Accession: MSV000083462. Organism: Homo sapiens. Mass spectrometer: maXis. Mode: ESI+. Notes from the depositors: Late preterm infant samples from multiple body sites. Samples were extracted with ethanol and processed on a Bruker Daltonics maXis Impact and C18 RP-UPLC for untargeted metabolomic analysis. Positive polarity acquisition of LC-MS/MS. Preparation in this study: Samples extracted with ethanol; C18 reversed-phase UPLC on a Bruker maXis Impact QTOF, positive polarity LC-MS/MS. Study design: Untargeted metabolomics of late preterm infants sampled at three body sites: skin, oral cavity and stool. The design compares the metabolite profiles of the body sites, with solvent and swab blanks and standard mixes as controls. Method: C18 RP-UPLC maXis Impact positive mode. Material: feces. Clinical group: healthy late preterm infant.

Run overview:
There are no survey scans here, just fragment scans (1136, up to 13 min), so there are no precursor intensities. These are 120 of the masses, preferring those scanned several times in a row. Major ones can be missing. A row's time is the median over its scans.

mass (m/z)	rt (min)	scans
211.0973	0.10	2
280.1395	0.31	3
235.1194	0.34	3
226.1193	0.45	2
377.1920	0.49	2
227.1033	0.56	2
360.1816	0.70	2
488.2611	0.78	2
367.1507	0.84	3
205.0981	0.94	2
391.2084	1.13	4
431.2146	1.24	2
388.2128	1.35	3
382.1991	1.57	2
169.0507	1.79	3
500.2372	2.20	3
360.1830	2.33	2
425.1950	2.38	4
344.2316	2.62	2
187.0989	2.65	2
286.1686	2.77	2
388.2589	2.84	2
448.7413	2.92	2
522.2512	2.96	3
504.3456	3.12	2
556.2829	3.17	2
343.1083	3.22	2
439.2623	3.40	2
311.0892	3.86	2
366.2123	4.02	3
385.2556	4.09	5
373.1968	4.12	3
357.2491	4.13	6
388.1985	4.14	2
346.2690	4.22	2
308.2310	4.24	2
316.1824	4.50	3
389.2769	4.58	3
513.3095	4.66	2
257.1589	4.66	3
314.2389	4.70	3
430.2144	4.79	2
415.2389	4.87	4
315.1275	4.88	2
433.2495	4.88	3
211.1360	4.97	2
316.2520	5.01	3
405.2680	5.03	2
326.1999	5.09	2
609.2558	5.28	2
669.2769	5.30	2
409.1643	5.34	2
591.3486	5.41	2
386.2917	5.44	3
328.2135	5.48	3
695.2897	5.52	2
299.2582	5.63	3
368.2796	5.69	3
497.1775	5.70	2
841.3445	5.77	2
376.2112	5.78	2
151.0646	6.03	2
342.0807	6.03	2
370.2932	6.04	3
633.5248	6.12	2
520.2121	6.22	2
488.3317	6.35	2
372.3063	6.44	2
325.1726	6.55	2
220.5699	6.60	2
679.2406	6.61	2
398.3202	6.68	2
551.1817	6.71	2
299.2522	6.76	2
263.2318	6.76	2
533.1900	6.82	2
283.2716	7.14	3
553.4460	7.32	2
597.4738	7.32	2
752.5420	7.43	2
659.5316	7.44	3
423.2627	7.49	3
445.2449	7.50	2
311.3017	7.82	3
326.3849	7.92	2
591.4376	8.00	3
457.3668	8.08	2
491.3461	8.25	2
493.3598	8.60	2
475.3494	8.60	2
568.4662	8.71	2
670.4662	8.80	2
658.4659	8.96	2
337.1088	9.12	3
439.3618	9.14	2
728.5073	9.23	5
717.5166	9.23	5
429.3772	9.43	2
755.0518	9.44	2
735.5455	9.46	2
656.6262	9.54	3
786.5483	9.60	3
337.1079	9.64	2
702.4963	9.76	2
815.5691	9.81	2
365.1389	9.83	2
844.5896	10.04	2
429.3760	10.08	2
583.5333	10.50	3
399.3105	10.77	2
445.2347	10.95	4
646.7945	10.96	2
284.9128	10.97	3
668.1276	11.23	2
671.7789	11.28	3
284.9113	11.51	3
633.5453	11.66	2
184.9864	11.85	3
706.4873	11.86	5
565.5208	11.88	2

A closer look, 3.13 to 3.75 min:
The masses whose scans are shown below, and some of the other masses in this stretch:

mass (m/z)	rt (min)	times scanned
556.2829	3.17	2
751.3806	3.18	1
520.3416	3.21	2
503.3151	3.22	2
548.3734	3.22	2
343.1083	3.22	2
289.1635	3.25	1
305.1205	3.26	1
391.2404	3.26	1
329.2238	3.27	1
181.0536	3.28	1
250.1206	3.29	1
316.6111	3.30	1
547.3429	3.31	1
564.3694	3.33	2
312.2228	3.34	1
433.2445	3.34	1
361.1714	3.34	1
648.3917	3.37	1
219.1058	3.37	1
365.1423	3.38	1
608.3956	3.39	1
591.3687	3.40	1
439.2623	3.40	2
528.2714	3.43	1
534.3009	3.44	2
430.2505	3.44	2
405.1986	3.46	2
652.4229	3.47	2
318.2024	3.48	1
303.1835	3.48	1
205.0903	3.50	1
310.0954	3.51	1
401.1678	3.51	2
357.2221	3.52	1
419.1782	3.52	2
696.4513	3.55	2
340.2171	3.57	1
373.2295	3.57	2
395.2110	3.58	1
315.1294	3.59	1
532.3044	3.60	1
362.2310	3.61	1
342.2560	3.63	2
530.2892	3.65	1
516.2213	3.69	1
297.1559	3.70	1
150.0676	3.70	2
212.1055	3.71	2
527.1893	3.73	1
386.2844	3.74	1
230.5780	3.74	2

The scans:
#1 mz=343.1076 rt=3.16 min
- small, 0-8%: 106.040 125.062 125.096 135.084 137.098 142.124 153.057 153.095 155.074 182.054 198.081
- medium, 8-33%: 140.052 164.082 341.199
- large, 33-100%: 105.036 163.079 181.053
Tentative composition C15H19O9+. A better scan would help confirm this. Much of the strong signal is not assigned to this ion.

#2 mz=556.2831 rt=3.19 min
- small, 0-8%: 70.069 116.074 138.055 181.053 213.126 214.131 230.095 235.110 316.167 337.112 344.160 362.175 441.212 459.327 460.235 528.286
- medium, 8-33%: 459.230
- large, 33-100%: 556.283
Ion C26H39N5NaO7+, likely [M+Na]+ of C26H39N5O7; structure open. Estimated probability 0.73.
Peaks:
- m/z 337.112 C12H18N4NaO6+
- m/z 528.286 C25H39N5NaO6+
- m/z 556.283 C26H39N5NaO7+ (precursor)

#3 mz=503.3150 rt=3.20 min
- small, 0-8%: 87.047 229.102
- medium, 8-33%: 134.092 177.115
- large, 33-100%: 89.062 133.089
The ion is C22H47O12+. A better scan would help confirm this. Much of the strong signal is not assigned to this ion.

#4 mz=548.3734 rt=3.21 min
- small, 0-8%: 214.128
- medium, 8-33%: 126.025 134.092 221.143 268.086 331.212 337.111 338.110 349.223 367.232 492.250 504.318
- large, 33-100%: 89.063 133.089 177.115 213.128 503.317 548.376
Tentative composition C24H54NO12+. A better scan would help confirm this. Estimated probability 0.63.
Peaks:
- m/z 133.089 C6H13O3+
- m/z 177.115 C8H17O4+
- m/z 213.128 C15H17O+

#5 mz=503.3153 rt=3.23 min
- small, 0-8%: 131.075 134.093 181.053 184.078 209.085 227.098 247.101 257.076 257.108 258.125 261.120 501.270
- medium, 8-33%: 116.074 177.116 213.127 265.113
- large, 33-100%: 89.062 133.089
Likely undecaethylene glycol, OCCOCCOCCOCCOCCOCCOCCOCCOCCOCCOCCO (C22H46O12, [M+H]+). Estimated probability 0.77. Likely class: Organooxygen compounds. A better scan would help confirm this.
Structure candidates for C22H46O12 [M+H]+, most likely first:
- undecaethylene glycol, OCCOCCOCCOCCOCCOCCOCCOCCOCCOCCOCCO, p=0.77
- not listed, p=0.23
Peaks:
- m/z 89.062 C4H9O2+ (piece *CCOCCO)
- m/z 133.089 C6H13O3+ (piece *CCOCCOCCO)
- m/z 181.053 C9H9O4+
- m/z 213.127 C15H17O+
- m/z 247.101 C14H15O4+

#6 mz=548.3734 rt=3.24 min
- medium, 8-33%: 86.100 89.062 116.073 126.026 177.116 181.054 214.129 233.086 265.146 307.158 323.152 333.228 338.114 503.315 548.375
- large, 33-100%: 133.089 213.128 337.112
Tentative composition C24H54NO12+. A better scan would help confirm this. Estimated probability 0.65.
Peaks:
- m/z 213.128 C15H17O+
- m/z 265.146 C15H21O4+
- m/z 503.315 C22H47O12+
- m/z 548.375 C24H54NO12+ (precursor)

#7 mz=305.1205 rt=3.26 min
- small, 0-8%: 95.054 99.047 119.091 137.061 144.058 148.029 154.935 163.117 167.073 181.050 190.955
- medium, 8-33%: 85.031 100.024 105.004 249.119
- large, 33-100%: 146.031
Tentative composition C12H21N2O5S+. A better scan would help confirm this.

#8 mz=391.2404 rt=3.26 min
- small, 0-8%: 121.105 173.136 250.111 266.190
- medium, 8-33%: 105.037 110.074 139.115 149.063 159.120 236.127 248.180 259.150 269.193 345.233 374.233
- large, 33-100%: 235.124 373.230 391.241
Tentative composition C25H31N2O2+. Estimated probability 0.55.
Peaks:
- m/z 139.115 C9H15O+
- m/z 159.120 C12H15+
- m/z 235.124 C16H15N2+
- m/z 259.150 C20H19+
- m/z 266.190 C19H24N+
- m/z 269.193 C19H25O+
- m/z 345.233 C24H29N2+
- m/z 373.230 C25H29N2O+
- m/z 391.241 C25H31N2O2+ (precursor)

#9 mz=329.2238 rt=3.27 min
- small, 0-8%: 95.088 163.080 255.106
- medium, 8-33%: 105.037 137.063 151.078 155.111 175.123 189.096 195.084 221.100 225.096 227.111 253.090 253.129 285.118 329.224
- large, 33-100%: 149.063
Tentative composition C15H29N4O4+. A better scan would help confirm this. Much of the strong signal is not assigned to this ion.

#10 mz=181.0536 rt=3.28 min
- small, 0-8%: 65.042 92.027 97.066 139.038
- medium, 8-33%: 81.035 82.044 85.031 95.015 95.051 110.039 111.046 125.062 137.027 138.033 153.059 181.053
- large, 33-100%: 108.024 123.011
Probably not a sample metabolite as such: calcium adduct ion, CaC6H11N3O+. Estimated probability 0.56.

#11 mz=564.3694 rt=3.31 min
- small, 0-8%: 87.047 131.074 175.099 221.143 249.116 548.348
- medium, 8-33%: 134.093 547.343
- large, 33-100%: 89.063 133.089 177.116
The ion is C24H54NO13+. A better scan would help confirm this. Estimated probability 0.95.
Peaks:
- m/z 175.099 C8H15O4+
- m/z 249.116 C14H17O4+
- m/z 547.343 C24H51O13+

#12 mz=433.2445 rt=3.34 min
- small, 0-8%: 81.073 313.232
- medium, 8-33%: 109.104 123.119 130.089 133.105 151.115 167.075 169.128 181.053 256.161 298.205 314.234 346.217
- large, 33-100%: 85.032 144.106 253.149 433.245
Tentative composition C20H37N2O6S+. A better scan would help confirm this. Estimated probability 0.65.
Peaks:
- m/z 123.119 C9H15+
- m/z 133.105 C7H17S+
- m/z 151.115 C10H15O+
- m/z 167.075 C6H15O3S+
- m/z 181.053 C6H13O4S+
- m/z 253.149 C11H25O4S+
- m/z 298.205 C16H28NO4+
- m/z 313.232 C17H33N2OS+
- m/z 314.234 C17H32NO4+
- m/z 433.245 C20H37N2O6S+ (precursor)

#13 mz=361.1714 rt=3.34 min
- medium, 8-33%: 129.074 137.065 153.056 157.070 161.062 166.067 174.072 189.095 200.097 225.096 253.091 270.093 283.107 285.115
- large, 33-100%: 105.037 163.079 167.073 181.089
Formula candidates: C18H25N4O2S+ 0.09.

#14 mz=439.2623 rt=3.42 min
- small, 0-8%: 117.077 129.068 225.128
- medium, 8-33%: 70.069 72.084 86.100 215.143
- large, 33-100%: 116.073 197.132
Ion C21H35N4O6+, likely [M+H]+ of C21H34N4O6; structure open. A better scan would help confirm this. Estimated probability 0.81.
Peaks:
- m/z 116.073 C5H10NO2+
- m/z 129.068 C5H9N2O2+
- m/z 225.128 C16H17O+

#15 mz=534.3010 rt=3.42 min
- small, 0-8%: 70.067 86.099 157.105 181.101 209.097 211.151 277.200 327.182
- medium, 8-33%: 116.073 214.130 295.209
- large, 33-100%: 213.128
Small ions: 116.073 C5H10NO2+, 70.067 C4H8N+.

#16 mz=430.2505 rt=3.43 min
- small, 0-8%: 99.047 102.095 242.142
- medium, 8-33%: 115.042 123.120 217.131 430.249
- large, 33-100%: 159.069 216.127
Likely COC(=O)CCC(=O)OCCN1C(C)(C)CC(OC(=O)CCC(=O)OC)CC1(C)C (C21H35NO8, [M+H]+). Estimated probability 0.78.
Structure candidates for C21H35NO8 [M+H]+, most likely first:
- COC(=O)CCC(=O)OCCN1C(C)(C)CC(OC(=O)CCC(=O)OC)CC1(C)C, p=0.78
- not listed, p=0.22
Peaks:
- m/z 115.042 C5H7O3+ (piece *C(=O)CCC(=O)OC)
- m/z 216.127 C10H18NO4+
- m/z 242.142 C12H20NO4+
- m/z 430.249 C21H36NO8+ (precursor)

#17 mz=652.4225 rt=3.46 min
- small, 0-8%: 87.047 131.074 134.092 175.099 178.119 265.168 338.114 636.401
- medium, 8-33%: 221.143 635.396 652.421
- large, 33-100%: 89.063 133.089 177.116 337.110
The ion is C28H62NO15+. Estimated probability 1.00. Likely class: Organooxygen compounds.
Peaks:
- m/z 175.099 C8H15O4+
- m/z 265.168 C12H25O6+
- m/z 635.396 C28H59O15+
- m/z 652.421 C28H62NO15+ (precursor)

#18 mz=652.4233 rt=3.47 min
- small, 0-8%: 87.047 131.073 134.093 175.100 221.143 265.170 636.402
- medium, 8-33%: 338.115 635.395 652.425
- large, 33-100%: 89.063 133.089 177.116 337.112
Tentative composition C28H62NO15+. A better scan would help confirm this. Estimated probability 0.67.
Peaks:
- m/z 635.395 C28H59O15+

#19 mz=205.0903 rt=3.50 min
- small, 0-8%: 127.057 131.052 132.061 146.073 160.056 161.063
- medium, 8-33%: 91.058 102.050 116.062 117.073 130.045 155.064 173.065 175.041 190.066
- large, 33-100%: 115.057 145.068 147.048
Formula candidates: C9H17O3S+ 0.56. Assuming C9H17O3S+: fragment formulas: 173.065 C8H13O2S+, 161.063 C7H13O2S+, 147.048 C6H11O2S+, 145.068 C7H13OS+, 131.052 C6H11OS+, 127.057 C7H11S+, 117.073 C6H13S+, 115.057 C6H11S+, 91.058 C4H11S+. Neutral losses: C2H4O2 to 145.068.

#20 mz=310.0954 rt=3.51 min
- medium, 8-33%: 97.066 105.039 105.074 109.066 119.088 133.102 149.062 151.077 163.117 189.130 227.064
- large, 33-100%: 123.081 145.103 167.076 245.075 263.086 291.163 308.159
No confident match or formula.

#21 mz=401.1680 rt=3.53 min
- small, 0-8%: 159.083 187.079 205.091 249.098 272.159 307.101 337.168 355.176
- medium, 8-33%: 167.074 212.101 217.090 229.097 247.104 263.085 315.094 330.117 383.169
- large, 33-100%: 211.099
Formula candidates: C20H25N4O3S+ 0.12.

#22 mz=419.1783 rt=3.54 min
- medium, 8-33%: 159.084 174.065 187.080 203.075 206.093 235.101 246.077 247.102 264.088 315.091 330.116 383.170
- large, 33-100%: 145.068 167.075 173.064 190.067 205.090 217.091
Formula candidates: C20H27N4O4S+ 0.11.

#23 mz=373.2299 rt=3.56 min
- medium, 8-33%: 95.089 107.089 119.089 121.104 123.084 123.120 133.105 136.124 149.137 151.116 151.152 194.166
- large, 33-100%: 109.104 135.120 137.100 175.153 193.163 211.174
Neutral losses: C6H10O5 to 211.174, C6H12O6 to 193.163.

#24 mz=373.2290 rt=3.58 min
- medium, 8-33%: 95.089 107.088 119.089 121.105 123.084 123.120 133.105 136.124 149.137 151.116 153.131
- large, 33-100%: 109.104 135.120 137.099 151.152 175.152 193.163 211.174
Neutral losses: C6H10O5 to 211.174, C6H12O6 to 193.163. Small ions: 123.120 C9H15+, 107.088 C8H11+.

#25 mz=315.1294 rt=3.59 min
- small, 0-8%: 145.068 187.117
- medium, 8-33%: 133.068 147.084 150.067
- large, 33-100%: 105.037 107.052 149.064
Formula candidates: C16H19N4OS+ 0.29.

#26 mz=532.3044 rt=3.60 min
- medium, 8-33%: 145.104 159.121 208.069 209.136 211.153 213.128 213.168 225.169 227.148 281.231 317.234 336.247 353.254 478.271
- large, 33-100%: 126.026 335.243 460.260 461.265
Tentative composition C26H46NO8S+. Estimated probability 0.59.
Peaks:
- m/z 145.104 C8H17S+
- m/z 159.121 C9H19S+
- m/z 211.153 C13H23S+
- m/z 213.128 C15H17O+
- m/z 213.168 C13H25S+
- m/z 225.169 C14H25S+
- m/z 227.148 C13H23OS+
- m/z 460.260 C26H38NO4S+
- m/z 478.271 C26H40NO5S+

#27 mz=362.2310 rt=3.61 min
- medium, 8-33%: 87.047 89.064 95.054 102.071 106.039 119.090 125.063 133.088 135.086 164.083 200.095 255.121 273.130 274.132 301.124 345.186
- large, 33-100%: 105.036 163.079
No annotation.

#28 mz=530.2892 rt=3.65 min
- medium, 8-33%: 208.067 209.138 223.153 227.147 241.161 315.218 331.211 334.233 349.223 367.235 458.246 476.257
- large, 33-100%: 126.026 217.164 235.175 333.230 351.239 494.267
Neutral losses: 2 H2O to 494.267, 3 H2O to 476.257.

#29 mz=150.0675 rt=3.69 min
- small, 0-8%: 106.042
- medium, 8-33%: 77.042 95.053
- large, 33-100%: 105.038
Ion C7H8N3O+, likely [M+H]+ of C7H7N3O; structure open. Much of the strong signal is not assigned to this ion.

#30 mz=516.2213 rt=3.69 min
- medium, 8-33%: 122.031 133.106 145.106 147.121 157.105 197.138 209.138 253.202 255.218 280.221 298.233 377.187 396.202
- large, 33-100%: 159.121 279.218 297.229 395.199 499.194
Formula candidates: C26H34N3O6S+ 0.19. Neutral losses: NH3 to 499.194.

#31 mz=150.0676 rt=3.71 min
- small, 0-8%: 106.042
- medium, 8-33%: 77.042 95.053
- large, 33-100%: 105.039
Ion C7H8N3O+, likely [M+H]+ of C7H7N3O; structure open. Much of the strong signal is not assigned to this ion.

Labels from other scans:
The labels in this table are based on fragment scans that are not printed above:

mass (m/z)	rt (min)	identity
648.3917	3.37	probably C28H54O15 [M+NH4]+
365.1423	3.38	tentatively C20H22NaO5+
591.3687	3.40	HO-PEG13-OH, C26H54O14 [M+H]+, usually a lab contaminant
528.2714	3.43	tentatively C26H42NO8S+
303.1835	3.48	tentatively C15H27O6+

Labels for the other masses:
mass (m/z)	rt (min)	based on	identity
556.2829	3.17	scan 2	probably C26H39N5O7 [M+Na]+
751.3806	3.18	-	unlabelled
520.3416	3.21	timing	probably [M+NH4]+ of the molecule that gives 503.3151 (likely undecaethylene glycol), usually a lab contaminant
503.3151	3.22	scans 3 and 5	likely undecaethylene glycol, C22H46O12 [M+H]+, usually a lab contaminant
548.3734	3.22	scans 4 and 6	tentatively C24H54NO12+
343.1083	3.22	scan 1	tentatively C15H19O9+ (the spectrum may be mixed)
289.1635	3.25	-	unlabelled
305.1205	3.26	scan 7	tentatively C12H21N2O5S+
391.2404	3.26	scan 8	tentatively C25H31N2O2+
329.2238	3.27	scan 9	tentatively C15H29N4O4+ (the spectrum may be mixed)
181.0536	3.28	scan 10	probably a calcium adduct ion
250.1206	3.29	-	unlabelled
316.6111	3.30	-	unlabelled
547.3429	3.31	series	likely a PEG-type polymer or detergent, in a series with steps of C2H4O
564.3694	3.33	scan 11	probably C24H54NO13+, in a PEG-type series, so probably a contaminant
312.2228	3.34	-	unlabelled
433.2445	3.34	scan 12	tentatively C20H37N2O6S+
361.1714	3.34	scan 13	unlabelled
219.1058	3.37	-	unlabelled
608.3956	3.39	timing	probably [M+NH4]+ of the molecule that gives 591.3687 (HO-PEG13-OH), usually a lab contaminant
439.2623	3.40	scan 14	probably C21H34N4O6 [M+H]+
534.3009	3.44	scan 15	unlabelled
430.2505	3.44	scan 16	likely COC(=O)CCC(=O)OCCN1C(C)(C)CC(OC(=O)CCC(=O)OC)CC1(C)C, C21H35NO8 [M+H]+, usually a lab contaminant
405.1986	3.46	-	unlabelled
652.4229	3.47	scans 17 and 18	C28H62NO15+, in a PEG-type series, so probably a contaminant
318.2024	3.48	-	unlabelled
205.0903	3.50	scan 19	unlabelled
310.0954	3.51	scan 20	unlabelled
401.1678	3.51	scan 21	unlabelled
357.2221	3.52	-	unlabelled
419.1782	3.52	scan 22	unlabelled
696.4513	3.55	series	likely a PEG-type polymer or detergent, in a series with steps of C2H4O
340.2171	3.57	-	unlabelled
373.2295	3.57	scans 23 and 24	unlabelled
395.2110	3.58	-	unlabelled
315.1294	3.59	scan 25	unlabelled
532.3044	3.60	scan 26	tentatively C26H46NO8S+
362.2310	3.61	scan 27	unlabelled
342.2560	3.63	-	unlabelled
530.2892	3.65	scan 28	unlabelled
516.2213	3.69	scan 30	unlabelled
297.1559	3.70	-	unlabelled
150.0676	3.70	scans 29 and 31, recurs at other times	probably C7H7N3O [M+H]+ (the spectrum may be mixed) (perhaps background, or a peak's tail)
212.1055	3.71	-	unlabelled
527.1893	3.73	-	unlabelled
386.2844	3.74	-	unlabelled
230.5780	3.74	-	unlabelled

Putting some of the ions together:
- At 3.22 min, 2 masses probably come from one molecule, likely undecaethylene glycol (C22H46O12), usually a lab contaminant: 503.3151 [M+H]+ and 520.3416 [M+NH4]+.
- At 3.40 min, 2 masses probably come from one molecule, HO-PEG13-OH (C26H54O14), usually a lab contaminant: 591.3687 [M+H]+ and 608.3956 [M+NH4]+.